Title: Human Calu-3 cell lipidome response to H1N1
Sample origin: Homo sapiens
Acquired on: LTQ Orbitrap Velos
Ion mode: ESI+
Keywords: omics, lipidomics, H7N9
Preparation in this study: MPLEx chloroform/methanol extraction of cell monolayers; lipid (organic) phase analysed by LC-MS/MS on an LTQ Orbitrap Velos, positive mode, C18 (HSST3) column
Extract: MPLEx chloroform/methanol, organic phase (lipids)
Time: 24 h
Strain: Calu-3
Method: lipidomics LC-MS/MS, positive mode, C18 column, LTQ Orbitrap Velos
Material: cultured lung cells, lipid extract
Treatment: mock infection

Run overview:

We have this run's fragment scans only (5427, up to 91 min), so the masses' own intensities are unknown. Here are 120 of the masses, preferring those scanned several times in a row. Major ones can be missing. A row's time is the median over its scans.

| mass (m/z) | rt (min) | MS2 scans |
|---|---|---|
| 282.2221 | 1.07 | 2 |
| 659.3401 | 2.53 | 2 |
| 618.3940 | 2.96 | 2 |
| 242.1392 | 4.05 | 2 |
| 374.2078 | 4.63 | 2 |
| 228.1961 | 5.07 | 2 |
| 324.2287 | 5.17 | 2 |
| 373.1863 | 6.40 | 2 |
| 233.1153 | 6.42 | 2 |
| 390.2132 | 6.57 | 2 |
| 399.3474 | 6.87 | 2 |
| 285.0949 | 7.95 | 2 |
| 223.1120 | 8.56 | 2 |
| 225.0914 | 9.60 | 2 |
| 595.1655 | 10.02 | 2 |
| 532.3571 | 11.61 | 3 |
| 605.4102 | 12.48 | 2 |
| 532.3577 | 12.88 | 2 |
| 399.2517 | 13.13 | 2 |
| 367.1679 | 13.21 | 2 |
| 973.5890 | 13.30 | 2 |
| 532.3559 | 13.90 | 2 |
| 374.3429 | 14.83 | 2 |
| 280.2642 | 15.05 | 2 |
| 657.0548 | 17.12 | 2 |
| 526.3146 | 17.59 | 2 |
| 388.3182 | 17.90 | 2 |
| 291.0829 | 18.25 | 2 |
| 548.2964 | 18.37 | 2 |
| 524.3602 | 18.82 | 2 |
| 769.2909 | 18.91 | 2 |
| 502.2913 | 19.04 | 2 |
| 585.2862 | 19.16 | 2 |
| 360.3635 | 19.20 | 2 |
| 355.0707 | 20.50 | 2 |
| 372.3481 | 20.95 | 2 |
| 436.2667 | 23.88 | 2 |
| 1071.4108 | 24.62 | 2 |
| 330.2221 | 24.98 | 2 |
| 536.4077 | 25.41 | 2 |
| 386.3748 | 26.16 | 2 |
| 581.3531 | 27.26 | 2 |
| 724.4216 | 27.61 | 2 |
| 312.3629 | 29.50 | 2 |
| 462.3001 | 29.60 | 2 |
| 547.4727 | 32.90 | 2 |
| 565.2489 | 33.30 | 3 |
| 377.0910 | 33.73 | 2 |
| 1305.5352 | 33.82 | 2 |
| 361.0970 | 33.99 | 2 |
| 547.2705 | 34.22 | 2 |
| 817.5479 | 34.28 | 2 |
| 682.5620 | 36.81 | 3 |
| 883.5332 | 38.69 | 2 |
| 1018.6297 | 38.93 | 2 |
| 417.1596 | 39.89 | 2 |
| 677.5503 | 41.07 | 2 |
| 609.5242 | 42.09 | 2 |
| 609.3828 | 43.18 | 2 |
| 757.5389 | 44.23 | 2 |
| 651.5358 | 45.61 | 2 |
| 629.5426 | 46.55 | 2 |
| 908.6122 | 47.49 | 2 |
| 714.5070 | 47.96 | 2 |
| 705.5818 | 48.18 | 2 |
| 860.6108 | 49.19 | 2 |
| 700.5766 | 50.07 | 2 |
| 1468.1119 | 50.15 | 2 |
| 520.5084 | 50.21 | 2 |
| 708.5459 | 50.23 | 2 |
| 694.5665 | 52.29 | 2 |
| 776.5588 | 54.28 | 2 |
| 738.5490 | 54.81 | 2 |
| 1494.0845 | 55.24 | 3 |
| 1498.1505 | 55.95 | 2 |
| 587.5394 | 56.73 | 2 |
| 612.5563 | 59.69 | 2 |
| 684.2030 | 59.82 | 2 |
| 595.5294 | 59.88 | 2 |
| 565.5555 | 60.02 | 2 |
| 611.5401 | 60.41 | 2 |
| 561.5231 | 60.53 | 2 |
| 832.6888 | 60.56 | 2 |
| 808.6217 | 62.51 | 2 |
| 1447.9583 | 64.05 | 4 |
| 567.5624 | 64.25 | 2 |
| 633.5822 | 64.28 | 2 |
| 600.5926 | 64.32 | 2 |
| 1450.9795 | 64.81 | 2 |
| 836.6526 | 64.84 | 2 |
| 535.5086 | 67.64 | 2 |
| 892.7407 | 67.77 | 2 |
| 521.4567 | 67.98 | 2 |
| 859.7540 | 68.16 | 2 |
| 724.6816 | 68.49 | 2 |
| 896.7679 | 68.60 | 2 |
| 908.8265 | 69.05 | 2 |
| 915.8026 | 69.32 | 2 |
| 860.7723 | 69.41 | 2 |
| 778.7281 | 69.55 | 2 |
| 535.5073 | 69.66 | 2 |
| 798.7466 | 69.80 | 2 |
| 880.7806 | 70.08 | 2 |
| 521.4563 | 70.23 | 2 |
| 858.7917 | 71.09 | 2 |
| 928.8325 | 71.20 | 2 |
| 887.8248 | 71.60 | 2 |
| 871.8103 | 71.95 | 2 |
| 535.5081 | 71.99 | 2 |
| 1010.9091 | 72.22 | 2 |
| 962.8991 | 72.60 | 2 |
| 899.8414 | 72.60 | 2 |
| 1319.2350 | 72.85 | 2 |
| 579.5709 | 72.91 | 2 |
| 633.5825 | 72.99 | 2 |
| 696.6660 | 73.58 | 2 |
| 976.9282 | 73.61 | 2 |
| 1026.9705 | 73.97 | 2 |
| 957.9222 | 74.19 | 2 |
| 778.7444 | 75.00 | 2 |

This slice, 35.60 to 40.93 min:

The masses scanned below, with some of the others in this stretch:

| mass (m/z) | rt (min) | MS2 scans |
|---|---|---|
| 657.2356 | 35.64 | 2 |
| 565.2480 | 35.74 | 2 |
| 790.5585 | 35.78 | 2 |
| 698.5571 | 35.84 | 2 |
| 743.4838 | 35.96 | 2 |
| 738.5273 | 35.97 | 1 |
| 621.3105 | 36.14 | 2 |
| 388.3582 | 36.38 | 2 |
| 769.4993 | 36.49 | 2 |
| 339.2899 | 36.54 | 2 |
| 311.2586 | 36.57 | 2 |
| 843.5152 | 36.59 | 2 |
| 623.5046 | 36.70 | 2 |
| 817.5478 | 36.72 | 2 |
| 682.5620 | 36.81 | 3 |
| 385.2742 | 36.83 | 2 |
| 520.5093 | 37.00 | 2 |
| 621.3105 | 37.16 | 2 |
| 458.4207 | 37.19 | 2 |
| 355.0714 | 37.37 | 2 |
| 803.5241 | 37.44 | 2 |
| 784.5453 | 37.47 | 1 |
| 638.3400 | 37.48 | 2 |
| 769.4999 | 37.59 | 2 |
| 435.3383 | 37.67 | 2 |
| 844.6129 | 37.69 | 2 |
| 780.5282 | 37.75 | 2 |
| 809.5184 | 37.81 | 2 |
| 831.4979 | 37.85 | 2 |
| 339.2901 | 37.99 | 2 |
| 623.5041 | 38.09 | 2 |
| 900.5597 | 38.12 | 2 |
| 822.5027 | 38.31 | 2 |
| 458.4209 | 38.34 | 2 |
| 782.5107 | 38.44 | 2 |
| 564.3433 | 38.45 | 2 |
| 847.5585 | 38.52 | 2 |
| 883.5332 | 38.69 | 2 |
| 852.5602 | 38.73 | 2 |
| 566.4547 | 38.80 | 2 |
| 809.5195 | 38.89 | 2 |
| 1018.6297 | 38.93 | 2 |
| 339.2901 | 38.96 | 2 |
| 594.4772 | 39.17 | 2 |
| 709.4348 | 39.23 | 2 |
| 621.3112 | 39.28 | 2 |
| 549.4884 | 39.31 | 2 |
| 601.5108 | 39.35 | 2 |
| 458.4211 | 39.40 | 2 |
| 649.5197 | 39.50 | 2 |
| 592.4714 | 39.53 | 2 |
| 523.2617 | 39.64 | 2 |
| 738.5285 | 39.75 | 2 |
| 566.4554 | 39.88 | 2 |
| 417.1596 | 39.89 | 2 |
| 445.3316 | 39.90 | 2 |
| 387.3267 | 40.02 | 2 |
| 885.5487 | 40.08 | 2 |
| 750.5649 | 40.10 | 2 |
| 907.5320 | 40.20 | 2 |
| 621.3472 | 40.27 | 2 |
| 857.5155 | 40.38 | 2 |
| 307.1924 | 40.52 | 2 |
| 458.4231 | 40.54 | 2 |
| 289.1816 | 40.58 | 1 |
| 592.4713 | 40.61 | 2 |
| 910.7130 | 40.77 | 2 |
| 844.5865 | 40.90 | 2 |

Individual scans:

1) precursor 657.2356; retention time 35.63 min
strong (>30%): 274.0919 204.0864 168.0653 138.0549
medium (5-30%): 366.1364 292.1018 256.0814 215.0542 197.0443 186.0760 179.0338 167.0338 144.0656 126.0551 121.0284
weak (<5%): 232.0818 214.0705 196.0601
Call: 3'-SLN, C25H42N2O19, [M+H-H2O]+, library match (level 2). SMILES CC(=O)NC1C(O)OC(CO)C(OC2OC(CO)C(O)C(OC3(C(=O)O)CC(O)C(NC(C)=O)C(C(O)C(O)CO)O3)C2O)C1O Alternative with the same formula: 6'-SLN (CC(=O)NC1C(O)OC(CO)C(OC2OC(COC3(C(=O)O)CC(O)C(NC(C)=O)C(C(O)C(O)CO)O3)C(O)C(O)C2O)C1O). Compound class: Organic oxygen compounds > Organooxygen compounds.
Peak assignments: 292.1018 C11H18NO8+ | 274.0919 C11H16NO7+ | 256.0814 C11H14NO6+ | 232.0818 C9H14NO6+ | 215.0542 C9H11O6+ | 214.0705 C9H12NO5+ | 204.0864 C8H14NO5+ | 197.0443 C9H9O5+ | 196.0601 C9H10NO4+ | 186.0760 C8H12NO4+ | 179.0338 C9H7O4+ | 168.0653 C8H10NO3+ | 167.0338 C8H7O4+ | 144.0656 C6H10NO3+ | 138.0549 C7H8NO2+ | 126.0551 C6H8NO2+ | 121.0284 C7H5O2+

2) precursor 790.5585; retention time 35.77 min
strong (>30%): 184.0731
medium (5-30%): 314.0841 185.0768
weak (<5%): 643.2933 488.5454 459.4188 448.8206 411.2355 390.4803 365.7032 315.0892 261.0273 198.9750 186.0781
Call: Likely formula C42H80NO10P ([M+H]+, ion C42H81NO10P+). Estimated probability 0.90. Likely class: Glycerophospholipids.
Peak assignments: 184.0731 C5H15NO4P+

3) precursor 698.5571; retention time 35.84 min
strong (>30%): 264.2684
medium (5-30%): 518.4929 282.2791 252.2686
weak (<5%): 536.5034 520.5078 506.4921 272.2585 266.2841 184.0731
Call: The fragments point to hexosylceramide: HexCer 18:1;O2/16:1, C40H75NO8, [M+H]+.
Peak assignments: 520.5078 C34H66NO2+ | 518.4929 C34H64NO2+ | 506.4921 C33H64NO2+ | 282.2791 C18H36NO+ | 264.2684 C18H34N+ | 252.2686 C17H34N+

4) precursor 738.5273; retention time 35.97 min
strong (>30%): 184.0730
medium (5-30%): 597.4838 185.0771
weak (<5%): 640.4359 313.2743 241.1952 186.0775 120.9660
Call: Tentatively the lipid PC 30:0;O2 (C38H76NO10P, [M+H]+). Estimated probability 0.85.
Peak assignments: 597.4838 C32H70O7P+ | 184.0730 C5H15NO4P+

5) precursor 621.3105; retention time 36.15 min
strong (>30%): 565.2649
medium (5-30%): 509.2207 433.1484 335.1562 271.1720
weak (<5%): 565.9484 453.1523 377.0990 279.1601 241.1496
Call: Ion formula C33H51O7P2+; adduct and structure open. This scan alone may not settle the call.

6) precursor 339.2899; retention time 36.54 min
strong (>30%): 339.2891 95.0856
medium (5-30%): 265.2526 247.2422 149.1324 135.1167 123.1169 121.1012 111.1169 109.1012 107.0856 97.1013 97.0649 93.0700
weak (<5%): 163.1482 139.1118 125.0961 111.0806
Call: Ion formula C21H39O3+; adduct and structure open. Estimated probability 1.00.
Peak assignments: 339.2891 C21H39O3+ (precursor) | 265.2526 C18H33O+ loss of C3H6O2 | 247.2422 C18H31+ loss of C3H8O3 | 163.1482 C12H19+ | 149.1324 C11H17+ | 139.1118 C9H15O+ | 135.1167 C10H15+ | 125.0961 C8H13O+ | 123.1169 C9H15+ | 121.1012 C9H13+ | 111.1169 C8H15+ | 111.0806 C7H11O+ | 109.1012 C8H13+ | 107.0856 C8H11+ | 97.1013 C7H13+ | 97.0649 C6H9O+ | 95.0856 C7H11+ | 93.0700 C7H9+

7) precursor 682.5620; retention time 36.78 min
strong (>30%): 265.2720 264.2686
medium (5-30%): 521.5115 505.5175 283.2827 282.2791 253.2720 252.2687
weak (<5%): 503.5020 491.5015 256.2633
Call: Likely formula C40H77NO8 ([M+H-H2O]+, ion C40H76NO7+). Estimated probability 0.91. Likely class: Sphingolipids.
Peak assignments: 282.2791 C18H36NO+ | 264.2686 C18H34N+ | 252.2687 C17H34N+

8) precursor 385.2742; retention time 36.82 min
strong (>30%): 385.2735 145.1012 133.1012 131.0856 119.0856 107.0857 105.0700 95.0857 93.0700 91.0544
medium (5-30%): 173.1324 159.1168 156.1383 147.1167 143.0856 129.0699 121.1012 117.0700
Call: Ion formula C25H37O3+; adduct and structure open. Estimated probability 1.00.
Peak assignments: 385.2735 C25H37O3+ (precursor) | 173.1324 C13H17+ | 159.1168 C12H15+ | 147.1167 C11H15+ | 145.1012 C11H13+ | 143.0856 C11H11+ | 133.1012 C10H13+ | 131.0856 C10H11+ | 129.0699 C10H9+ | 121.1012 C9H13+ | 119.0856 C9H11+ | 117.0700 C9H9+ | 107.0857 C8H11+ | 105.0700 C8H9+ | 95.0857 C7H11+ | 93.0700 C7H9+ | 91.0544 C7H7+

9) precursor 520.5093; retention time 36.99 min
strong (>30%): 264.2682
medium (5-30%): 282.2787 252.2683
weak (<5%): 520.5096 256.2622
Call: ceramide; Cer 18:1;O2/16:0; C34H67NO3; [M+H-H2O]+.
Peak assignments: 520.5096 C34H66NO2+ (precursor) | 282.2787 C18H36NO+ | 264.2682 C18H34N+ | 252.2683 C17H34N+

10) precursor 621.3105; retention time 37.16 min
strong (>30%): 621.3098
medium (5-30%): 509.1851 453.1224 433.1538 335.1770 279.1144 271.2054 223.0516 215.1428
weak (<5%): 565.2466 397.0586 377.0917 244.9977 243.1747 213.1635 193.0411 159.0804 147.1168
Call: Likely formula C33H50O7P2 ([M+H]+, ion C33H51O7P2+). Estimated probability 0.96. Likely class: Benzene and substituted derivatives.
Peak assignments: 621.3098 C33H51O7P2+ (precursor) | 565.2466 C29H43O7P2+ loss of C4H8 | 509.1851 C25H35O7P2+ | 453.1224 C21H27O7P2+ | 433.1538 C19H31O7P2+ | 397.0586 C17H19O7P2+ | 377.0917 C15H23O7P2+ | 335.1770 C19H28O3P+ | 279.1144 C15H20O3P+ | 271.2054 C19H27O+ | 244.9977 C5H11O7P2+ | 243.1747 C17H23O+ | 223.0516 C11H12O3P+ | 215.1428 C15H19O+ | 213.1635 C16H21+ | 159.0804 C11H11O+ | 147.1168 C11H15+

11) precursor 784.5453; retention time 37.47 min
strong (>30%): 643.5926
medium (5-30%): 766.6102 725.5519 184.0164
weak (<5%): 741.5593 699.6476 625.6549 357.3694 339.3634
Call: Tentatively the lipid PE 38:4;O (C43H78NO9P, [M+H]+). This scan alone may not settle the call. Estimated probability 0.51.
Peak assignments: 725.5519 C42H78O7P+ loss of CHNO2 | 643.5926 C42H77NO3+• | 184.0164 C7H7NO3P+

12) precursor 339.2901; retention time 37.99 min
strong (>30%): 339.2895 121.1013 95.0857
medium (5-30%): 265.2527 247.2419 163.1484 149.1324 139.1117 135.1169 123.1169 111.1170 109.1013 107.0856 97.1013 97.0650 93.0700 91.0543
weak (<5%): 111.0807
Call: Ion formula C21H39O3+; adduct and structure open. Estimated probability 1.00.
Peak assignments: 339.2895 C21H39O3+ (precursor) | 265.2527 C18H33O+ loss of C3H6O2 | 247.2419 C18H31+ loss of C3H8O3 | 163.1484 C12H19+ | 149.1324 C11H17+ | 139.1117 C9H15O+ | 135.1169 C10H15+ | 123.1169 C9H15+ | 121.1013 C9H13+ | 111.1170 C8H15+ | 111.0807 C7H11O+ | 109.1013 C8H13+ | 107.0856 C8H11+ | 97.1013 C7H13+ | 97.0650 C6H9O+ | 95.0857 C7H11+ | 93.0700 C7H9+ | 91.0543 C7H7+

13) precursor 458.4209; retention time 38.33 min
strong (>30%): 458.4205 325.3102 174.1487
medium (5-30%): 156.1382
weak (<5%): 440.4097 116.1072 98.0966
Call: Likely formula C27H55NO4 ([M+H]+, ion C27H56NO4+). Estimated probability 0.94. Likely class: Fatty Acyls.
Candidates for C27H55NO4 [M+H]+, with the chance of each: CCCCCCCCCCCCCCCCCC(=O)OC(C)CN(CC(C)O)CC(C)O (in silico), p=10% | something else, p=90%
Peak assignments: 458.4205 C27H56NO4+ (precursor) | 440.4097 C27H54NO3+ loss of H2O | 325.3102 C21H41O2+ | 174.1487 C9H20NO2+ | 156.1382 C9H18NO+

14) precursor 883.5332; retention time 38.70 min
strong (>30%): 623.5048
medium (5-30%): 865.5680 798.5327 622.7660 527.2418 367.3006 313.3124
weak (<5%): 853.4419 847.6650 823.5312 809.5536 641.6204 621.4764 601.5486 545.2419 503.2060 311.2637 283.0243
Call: Likely the lipid PI 38:6 (C47H79O13P, [M+H]+). Estimated probability 0.74.
Peak assignments: 798.5327 C47H74O10+• | 527.2418 C26H40O9P+ | 367.3006 C26H39O+

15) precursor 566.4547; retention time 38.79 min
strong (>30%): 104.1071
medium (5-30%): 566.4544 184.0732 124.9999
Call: Ion formula C30H65NO6P+; adduct and structure open. Estimated probability 1.00. Likely class: Glycerophospholipids.
Peak assignments: 566.4544 C30H65NO6P+ (precursor) | 184.0732 C5H15NO4P+ | 124.9999 C2H6O4P+ | 104.1071 C5H14NO+

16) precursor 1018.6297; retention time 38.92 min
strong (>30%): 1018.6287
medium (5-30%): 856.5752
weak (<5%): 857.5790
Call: Likely formula C50H93NO18 ([M+Na]+, ion C50H93NNaO18+). Estimated probability 0.91. Likely class: Sphingolipids.
Candidates for C50H93NO18 [M+Na]+, with the chance of each: CCCCCCCCCCCCCC=CC(O)C(COC1OC(CO)C(OC2OC(CO)C(OC3OC(CO)C(O)C(O)C3O)C(O)C2O)C(O)C1O)NC(=O)CCCCCCCCCCCCC, p=25% | iGb3Cer d18:1/14:0, CCCCCCCCCCCCCC=CC(O)C(COC1OC(CO)C(OC2OC(CO)C(O)C(OC3OC(CO)C(O)C(O)C3O)C2O)C(O)C1O)NC(=O)CCCCCCCCCCCCC, p=9% | CCCCCCCCCCCCC=CC(O)C(COC1OC(CO)C(OC2OC(CO)C(OC3OC(CO)C(O)C(O)C3O)C(O)C2O)C(O)C1O)NC(=O)CCCCCCCCCCCCCC, p=4% | CCCCCCCCCCCC=CC(O)C(COC1OC(CO)C(OC2OC(CO)C(OC3OC(CO)C(O)C(O)C3O)C(O)C2O)C(O)C1O)NC(=O)CCCCCCCCCCCCCCC, p=4% | CCCCCCCCCCCCCCCC=CC(O)C(COC1OC(CO)C(OC2OC(CO)C(OC3OC(CO)C(O)C(O)C3O)C(O)C2O)C(O)C1O)NC(=O)CCCCCCCCCCC, p=3% | something else, p=55%
Peak assignments: 1018.6287 C50H93NNaO18+ (precursor) | 856.5752 C44H83NNaO13+

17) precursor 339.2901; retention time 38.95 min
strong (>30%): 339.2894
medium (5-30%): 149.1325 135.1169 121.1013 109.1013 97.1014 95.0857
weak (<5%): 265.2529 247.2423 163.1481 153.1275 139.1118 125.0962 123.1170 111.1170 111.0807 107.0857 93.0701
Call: [M+H-H2O]+ of MG 18:1, C21H40O4; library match, given at the level the spectrum supports. Belongs to monoacylglycerol.
Peak assignments: 339.2894 C21H39O3+ (precursor) | 265.2529 C18H33O+ loss of C3H6O2 | 247.2423 C18H31+ loss of C3H8O3 | 163.1481 C12H19+ | 153.1275 C10H17O+ | 149.1325 C11H17+ | 139.1118 C9H15O+ | 135.1169 C10H15+ | 125.0962 C8H13O+ | 123.1170 C9H15+ | 121.1013 C9H13+ | 111.1170 C8H15+ | 111.0807 C7H11O+ | 109.1013 C8H13+ | 107.0857 C8H11+ | 97.1014 C7H13+ | 95.0857 C7H11+ | 93.0701 C7H9+

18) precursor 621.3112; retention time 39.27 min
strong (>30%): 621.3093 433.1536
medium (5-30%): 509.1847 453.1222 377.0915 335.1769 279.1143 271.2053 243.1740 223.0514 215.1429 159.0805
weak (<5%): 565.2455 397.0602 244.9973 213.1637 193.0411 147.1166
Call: Likely formula C33H50O7P2 ([M+H]+, ion C33H51O7P2+). Estimated probability 0.96. Likely class: Benzene and substituted derivatives.
Peak assignments: 621.3093 C33H51O7P2+ (precursor) | 565.2455 C29H43O7P2+ loss of C4H8 | 509.1847 C25H35O7P2+ | 453.1222 C21H27O7P2+ | 433.1536 C19H31O7P2+ | 397.0602 C17H19O7P2+ | 377.0915 C15H23O7P2+ | 335.1769 C19H28O3P+ | 279.1143 C15H20O3P+ | 271.2053 C19H27O+ | 244.9973 C5H11O7P2+ | 243.1740 C17H23O+ | 223.0514 C11H12O3P+ | 215.1429 C15H19O+ | 213.1637 C16H21+ | 159.0805 C11H11O+ | 147.1166 C11H15+

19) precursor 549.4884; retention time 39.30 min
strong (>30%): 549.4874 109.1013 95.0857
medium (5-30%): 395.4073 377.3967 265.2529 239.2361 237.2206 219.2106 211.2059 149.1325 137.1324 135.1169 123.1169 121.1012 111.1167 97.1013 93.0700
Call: Likely formula C35H66O5 ([M+H-H2O]+, ion C35H65O4+). Estimated probability 0.90. Likely class: Glycerolipids.
Peak assignments: 549.4874 C35H65O4+ (precursor) | 265.2529 C18H33O+ | 239.2361 C16H31O+ | 237.2206 C16H29O+ | 219.2106 C16H27+ | 211.2059 C14H27O+ | 149.1325 C11H17+ | 137.1324 C10H17+ | 135.1169 C10H15+ | 123.1169 C9H15+ | 121.1012 C9H13+ | 111.1167 C8H15+ | 109.1013 C8H13+ | 97.1013 C7H13+ | 95.0857 C7H11+ | 93.0700 C7H9+

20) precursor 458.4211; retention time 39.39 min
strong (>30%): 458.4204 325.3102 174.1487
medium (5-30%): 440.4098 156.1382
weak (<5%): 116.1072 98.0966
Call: Likely formula C27H55NO4 ([M+H]+, ion C27H56NO4+). Estimated probability 0.94. Likely class: Fatty Acyls.
Candidates for C27H55NO4 [M+H]+, with the chance of each: CCCCCCCCCCCCCCCCCC(=O)OC(C)CN(CC(C)O)CC(C)O (in silico), p=10% | something else, p=90%
Peak assignments: 458.4204 C27H56NO4+ (precursor) | 440.4098 C27H54NO3+ loss of H2O | 325.3102 C21H41O2+ | 174.1487 C9H20NO2+ | 156.1382 C9H18NO+

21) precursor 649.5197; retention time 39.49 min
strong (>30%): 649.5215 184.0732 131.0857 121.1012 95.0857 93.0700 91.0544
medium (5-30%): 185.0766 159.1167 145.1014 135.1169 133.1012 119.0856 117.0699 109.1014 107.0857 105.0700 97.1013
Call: Level 4: C43H69O4+.
Peak assignments: 649.5215 C43H69O4+ (precursor) | 159.1167 C12H15+ | 145.1014 C11H13+ | 135.1169 C10H15+ | 133.1012 C10H13+ | 131.0857 C10H11+ | 121.1012 C9H13+ | 119.0856 C9H11+ | 117.0699 C9H9+ | 109.1014 C8H13+ | 107.0857 C8H11+ | 105.0700 C8H9+ | 97.1013 C7H13+ | 95.0857 C7H11+ | 93.0700 C7H9+ | 91.0544 C7H7+

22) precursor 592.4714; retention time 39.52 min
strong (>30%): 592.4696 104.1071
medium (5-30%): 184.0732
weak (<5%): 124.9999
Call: Lipid LPC O-24:1 (C32H66NO6P, [M+H]+); chains and positions are not fixed. Estimated probability 0.94.
Peak assignments: 592.4696 C32H67NO6P+ (precursor) | 184.0732 C5H15NO4P+ | 104.1071 C5H14NO+

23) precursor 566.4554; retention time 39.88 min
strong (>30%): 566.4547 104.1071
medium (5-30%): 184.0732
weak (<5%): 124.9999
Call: Ion formula C30H65NO6P+; adduct and structure open. Estimated probability 1.00. Likely class: Glycerophospholipids.
Peak assignments: 566.4547 C30H65NO6P+ (precursor) | 184.0732 C5H15NO4P+ | 124.9999 C2H6O4P+ | 104.1071 C5H14NO+

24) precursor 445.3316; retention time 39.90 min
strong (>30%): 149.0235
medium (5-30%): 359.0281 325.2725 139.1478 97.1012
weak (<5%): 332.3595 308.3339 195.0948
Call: Ion formula C28H45O4+; adduct and structure open. Estimated probability 0.90.
Candidates for C28H44O4 [M+H]+, with the chance of each: CCCCCCC=CCCOC(=O)c1ccccc1C(=O)OCCCCCCCCCC (in silico), p=12% | CC1CCC(C(C)C)C(OC(=O)C2=CCC(C(=O)OC3CC(C)CCC3C(C)C)=CC2)C1, p=4% | something else, p=84%
Peak assignments: 325.2725 C20H37O3+ | 149.0235 C8H5O3+ | 139.1478 C10H19+ | 97.1012 C7H13+

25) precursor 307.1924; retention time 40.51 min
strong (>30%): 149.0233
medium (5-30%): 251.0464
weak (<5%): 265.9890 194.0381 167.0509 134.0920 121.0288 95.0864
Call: Best ion formula, uncertain: C18H27O4+. This scan alone may not settle the call. Estimated probability 0.64.
Candidates for C18H26O4 [M+H]+, with the chance of each: Dipentyl phthalate, CCCCCOC(=O)c1ccccc1C(=O)OCCCCC, p=21% | something else, p=79%
Peak assignments: 149.0233 C8H5O3+

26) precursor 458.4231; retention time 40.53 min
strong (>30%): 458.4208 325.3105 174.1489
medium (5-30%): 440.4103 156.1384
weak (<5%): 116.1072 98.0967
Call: Likely formula C27H55NO4 ([M+H]+, ion C27H56NO4+). Estimated probability 0.94. Likely class: Fatty Acyls.
Candidates for C27H55NO4 [M+H]+, with the chance of each: CCCCCCCCCCCCCCCCCC(=O)OC(C)CN(CC(C)O)CC(C)O (in silico), p=10% | something else, p=90%
Peak assignments: 458.4208 C27H56NO4+ (precursor) | 440.4103 C27H54NO3+ loss of H2O | 325.3105 C21H41O2+ | 174.1489 C9H20NO2+ | 156.1384 C9H18NO+

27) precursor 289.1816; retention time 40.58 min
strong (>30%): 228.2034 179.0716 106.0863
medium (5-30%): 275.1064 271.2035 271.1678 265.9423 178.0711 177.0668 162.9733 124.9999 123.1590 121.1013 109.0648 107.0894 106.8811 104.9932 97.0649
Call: Fragments with one fitting formula: 121.1013 C9H13+.

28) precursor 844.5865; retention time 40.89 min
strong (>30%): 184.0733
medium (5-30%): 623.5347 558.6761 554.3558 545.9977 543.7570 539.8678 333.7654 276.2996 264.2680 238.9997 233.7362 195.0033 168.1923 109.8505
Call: Formula only (level 4): ion C49H83NO8P+; adduct uncertain.
Peak assignments: 264.2680 C18H34N+ | 184.0733 C5H15NO4P+

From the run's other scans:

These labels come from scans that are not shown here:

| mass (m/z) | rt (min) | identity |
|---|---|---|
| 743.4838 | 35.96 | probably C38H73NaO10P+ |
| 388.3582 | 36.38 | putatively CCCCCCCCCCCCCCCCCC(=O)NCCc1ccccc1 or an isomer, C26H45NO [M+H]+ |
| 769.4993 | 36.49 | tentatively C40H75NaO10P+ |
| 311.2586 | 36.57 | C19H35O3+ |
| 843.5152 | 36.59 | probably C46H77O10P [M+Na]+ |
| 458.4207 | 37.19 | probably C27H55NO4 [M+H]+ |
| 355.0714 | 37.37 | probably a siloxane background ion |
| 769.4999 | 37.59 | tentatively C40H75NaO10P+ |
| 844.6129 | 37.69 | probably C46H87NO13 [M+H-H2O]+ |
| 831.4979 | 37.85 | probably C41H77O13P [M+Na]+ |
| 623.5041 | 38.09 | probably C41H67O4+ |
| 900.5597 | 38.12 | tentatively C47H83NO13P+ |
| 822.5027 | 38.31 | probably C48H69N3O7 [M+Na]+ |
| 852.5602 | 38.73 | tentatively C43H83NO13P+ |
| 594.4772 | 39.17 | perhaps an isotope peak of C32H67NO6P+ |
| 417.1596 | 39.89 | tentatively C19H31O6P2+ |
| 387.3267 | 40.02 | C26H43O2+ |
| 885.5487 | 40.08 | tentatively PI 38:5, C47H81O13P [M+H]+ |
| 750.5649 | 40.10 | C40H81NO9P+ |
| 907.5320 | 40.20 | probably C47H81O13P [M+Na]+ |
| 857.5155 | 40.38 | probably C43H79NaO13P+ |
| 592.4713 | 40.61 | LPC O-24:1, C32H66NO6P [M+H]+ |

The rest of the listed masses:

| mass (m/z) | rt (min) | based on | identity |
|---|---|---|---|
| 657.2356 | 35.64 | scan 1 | putatively 3'-SLN or an isomer, C25H42N2O19 [M+H-H2O]+ |
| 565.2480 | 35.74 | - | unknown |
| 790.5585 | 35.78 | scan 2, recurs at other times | probably C42H80NO10P [M+H]+ (perhaps background, or a peak's tail) |
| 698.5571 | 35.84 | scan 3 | HexCer 18:1;O2/16:1, C40H75NO8 [M+H]+ |
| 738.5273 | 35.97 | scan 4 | tentatively PC 30:0;O2, C38H76NO10P [M+H]+ |
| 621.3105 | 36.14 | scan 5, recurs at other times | probably C33H51O7P2+ (perhaps background, or a peak's tail) |
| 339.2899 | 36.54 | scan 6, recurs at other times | C21H39O3+ (perhaps background, or a peak's tail) |
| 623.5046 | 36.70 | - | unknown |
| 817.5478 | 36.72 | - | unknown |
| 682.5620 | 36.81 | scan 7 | probably C40H77NO8 [M+H-H2O]+ |
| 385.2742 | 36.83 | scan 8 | C25H37O3+ |
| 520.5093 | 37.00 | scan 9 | Cer 18:1;O2/16:0, C34H67NO3 [M+H-H2O]+ |
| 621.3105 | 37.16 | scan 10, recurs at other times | probably C33H50O7P2 [M+H]+ (perhaps background, or a peak's tail) |
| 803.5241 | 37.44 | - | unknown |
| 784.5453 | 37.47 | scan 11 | tentatively PE 38:4;O, C43H78NO9P [M+H]+ |
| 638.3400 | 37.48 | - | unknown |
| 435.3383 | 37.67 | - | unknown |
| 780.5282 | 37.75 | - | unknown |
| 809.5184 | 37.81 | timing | probably [M+H]+ of the molecule that gives 831.4979 (C41H77O13P) |
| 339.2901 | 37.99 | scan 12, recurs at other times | C21H39O3+ (perhaps background, or a peak's tail) |
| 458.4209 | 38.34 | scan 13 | probably C27H55NO4 [M+H]+ |
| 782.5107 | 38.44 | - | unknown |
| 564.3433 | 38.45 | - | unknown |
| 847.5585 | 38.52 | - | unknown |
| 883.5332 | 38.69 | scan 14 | likely PI 38:6, C47H79O13P [M+H]+ |
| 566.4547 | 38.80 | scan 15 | C30H65NO6P+ |
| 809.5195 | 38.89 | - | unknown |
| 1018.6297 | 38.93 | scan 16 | probably C50H93NO18 [M+Na]+ |
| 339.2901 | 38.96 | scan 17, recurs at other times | putatively MG 18:1, C21H40O4 [M+H-H2O]+ (perhaps background, or a peak's tail) |
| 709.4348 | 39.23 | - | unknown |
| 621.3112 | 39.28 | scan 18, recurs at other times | probably C33H50O7P2 [M+H]+ (perhaps background, or a peak's tail) |
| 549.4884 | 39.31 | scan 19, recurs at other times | probably C35H66O5 [M+H-H2O]+ (perhaps background, or a peak's tail) |
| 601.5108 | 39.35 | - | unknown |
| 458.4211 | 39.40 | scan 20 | probably C27H55NO4 [M+H]+ |
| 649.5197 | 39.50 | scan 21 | C43H69O4+ |
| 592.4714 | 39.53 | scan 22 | LPC O-24:1, C32H66NO6P [M+H]+ |
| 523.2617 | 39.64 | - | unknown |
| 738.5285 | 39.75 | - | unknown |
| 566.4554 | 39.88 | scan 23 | C30H65NO6P+ |
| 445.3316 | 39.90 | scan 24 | C28H45O4+ |
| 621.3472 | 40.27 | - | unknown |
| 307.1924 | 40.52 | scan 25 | tentatively C18H27O4+ |
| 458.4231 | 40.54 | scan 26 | probably C27H55NO4 [M+H]+ |
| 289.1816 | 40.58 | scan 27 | unknown |
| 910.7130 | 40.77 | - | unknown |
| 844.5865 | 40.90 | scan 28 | C49H83NO8P+ |

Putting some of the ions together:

- At 37.85 min, 2 masses probably come from one molecule, C41H77O13P: 831.4979 [M+Na]+ and 809.5184 [M+H]+.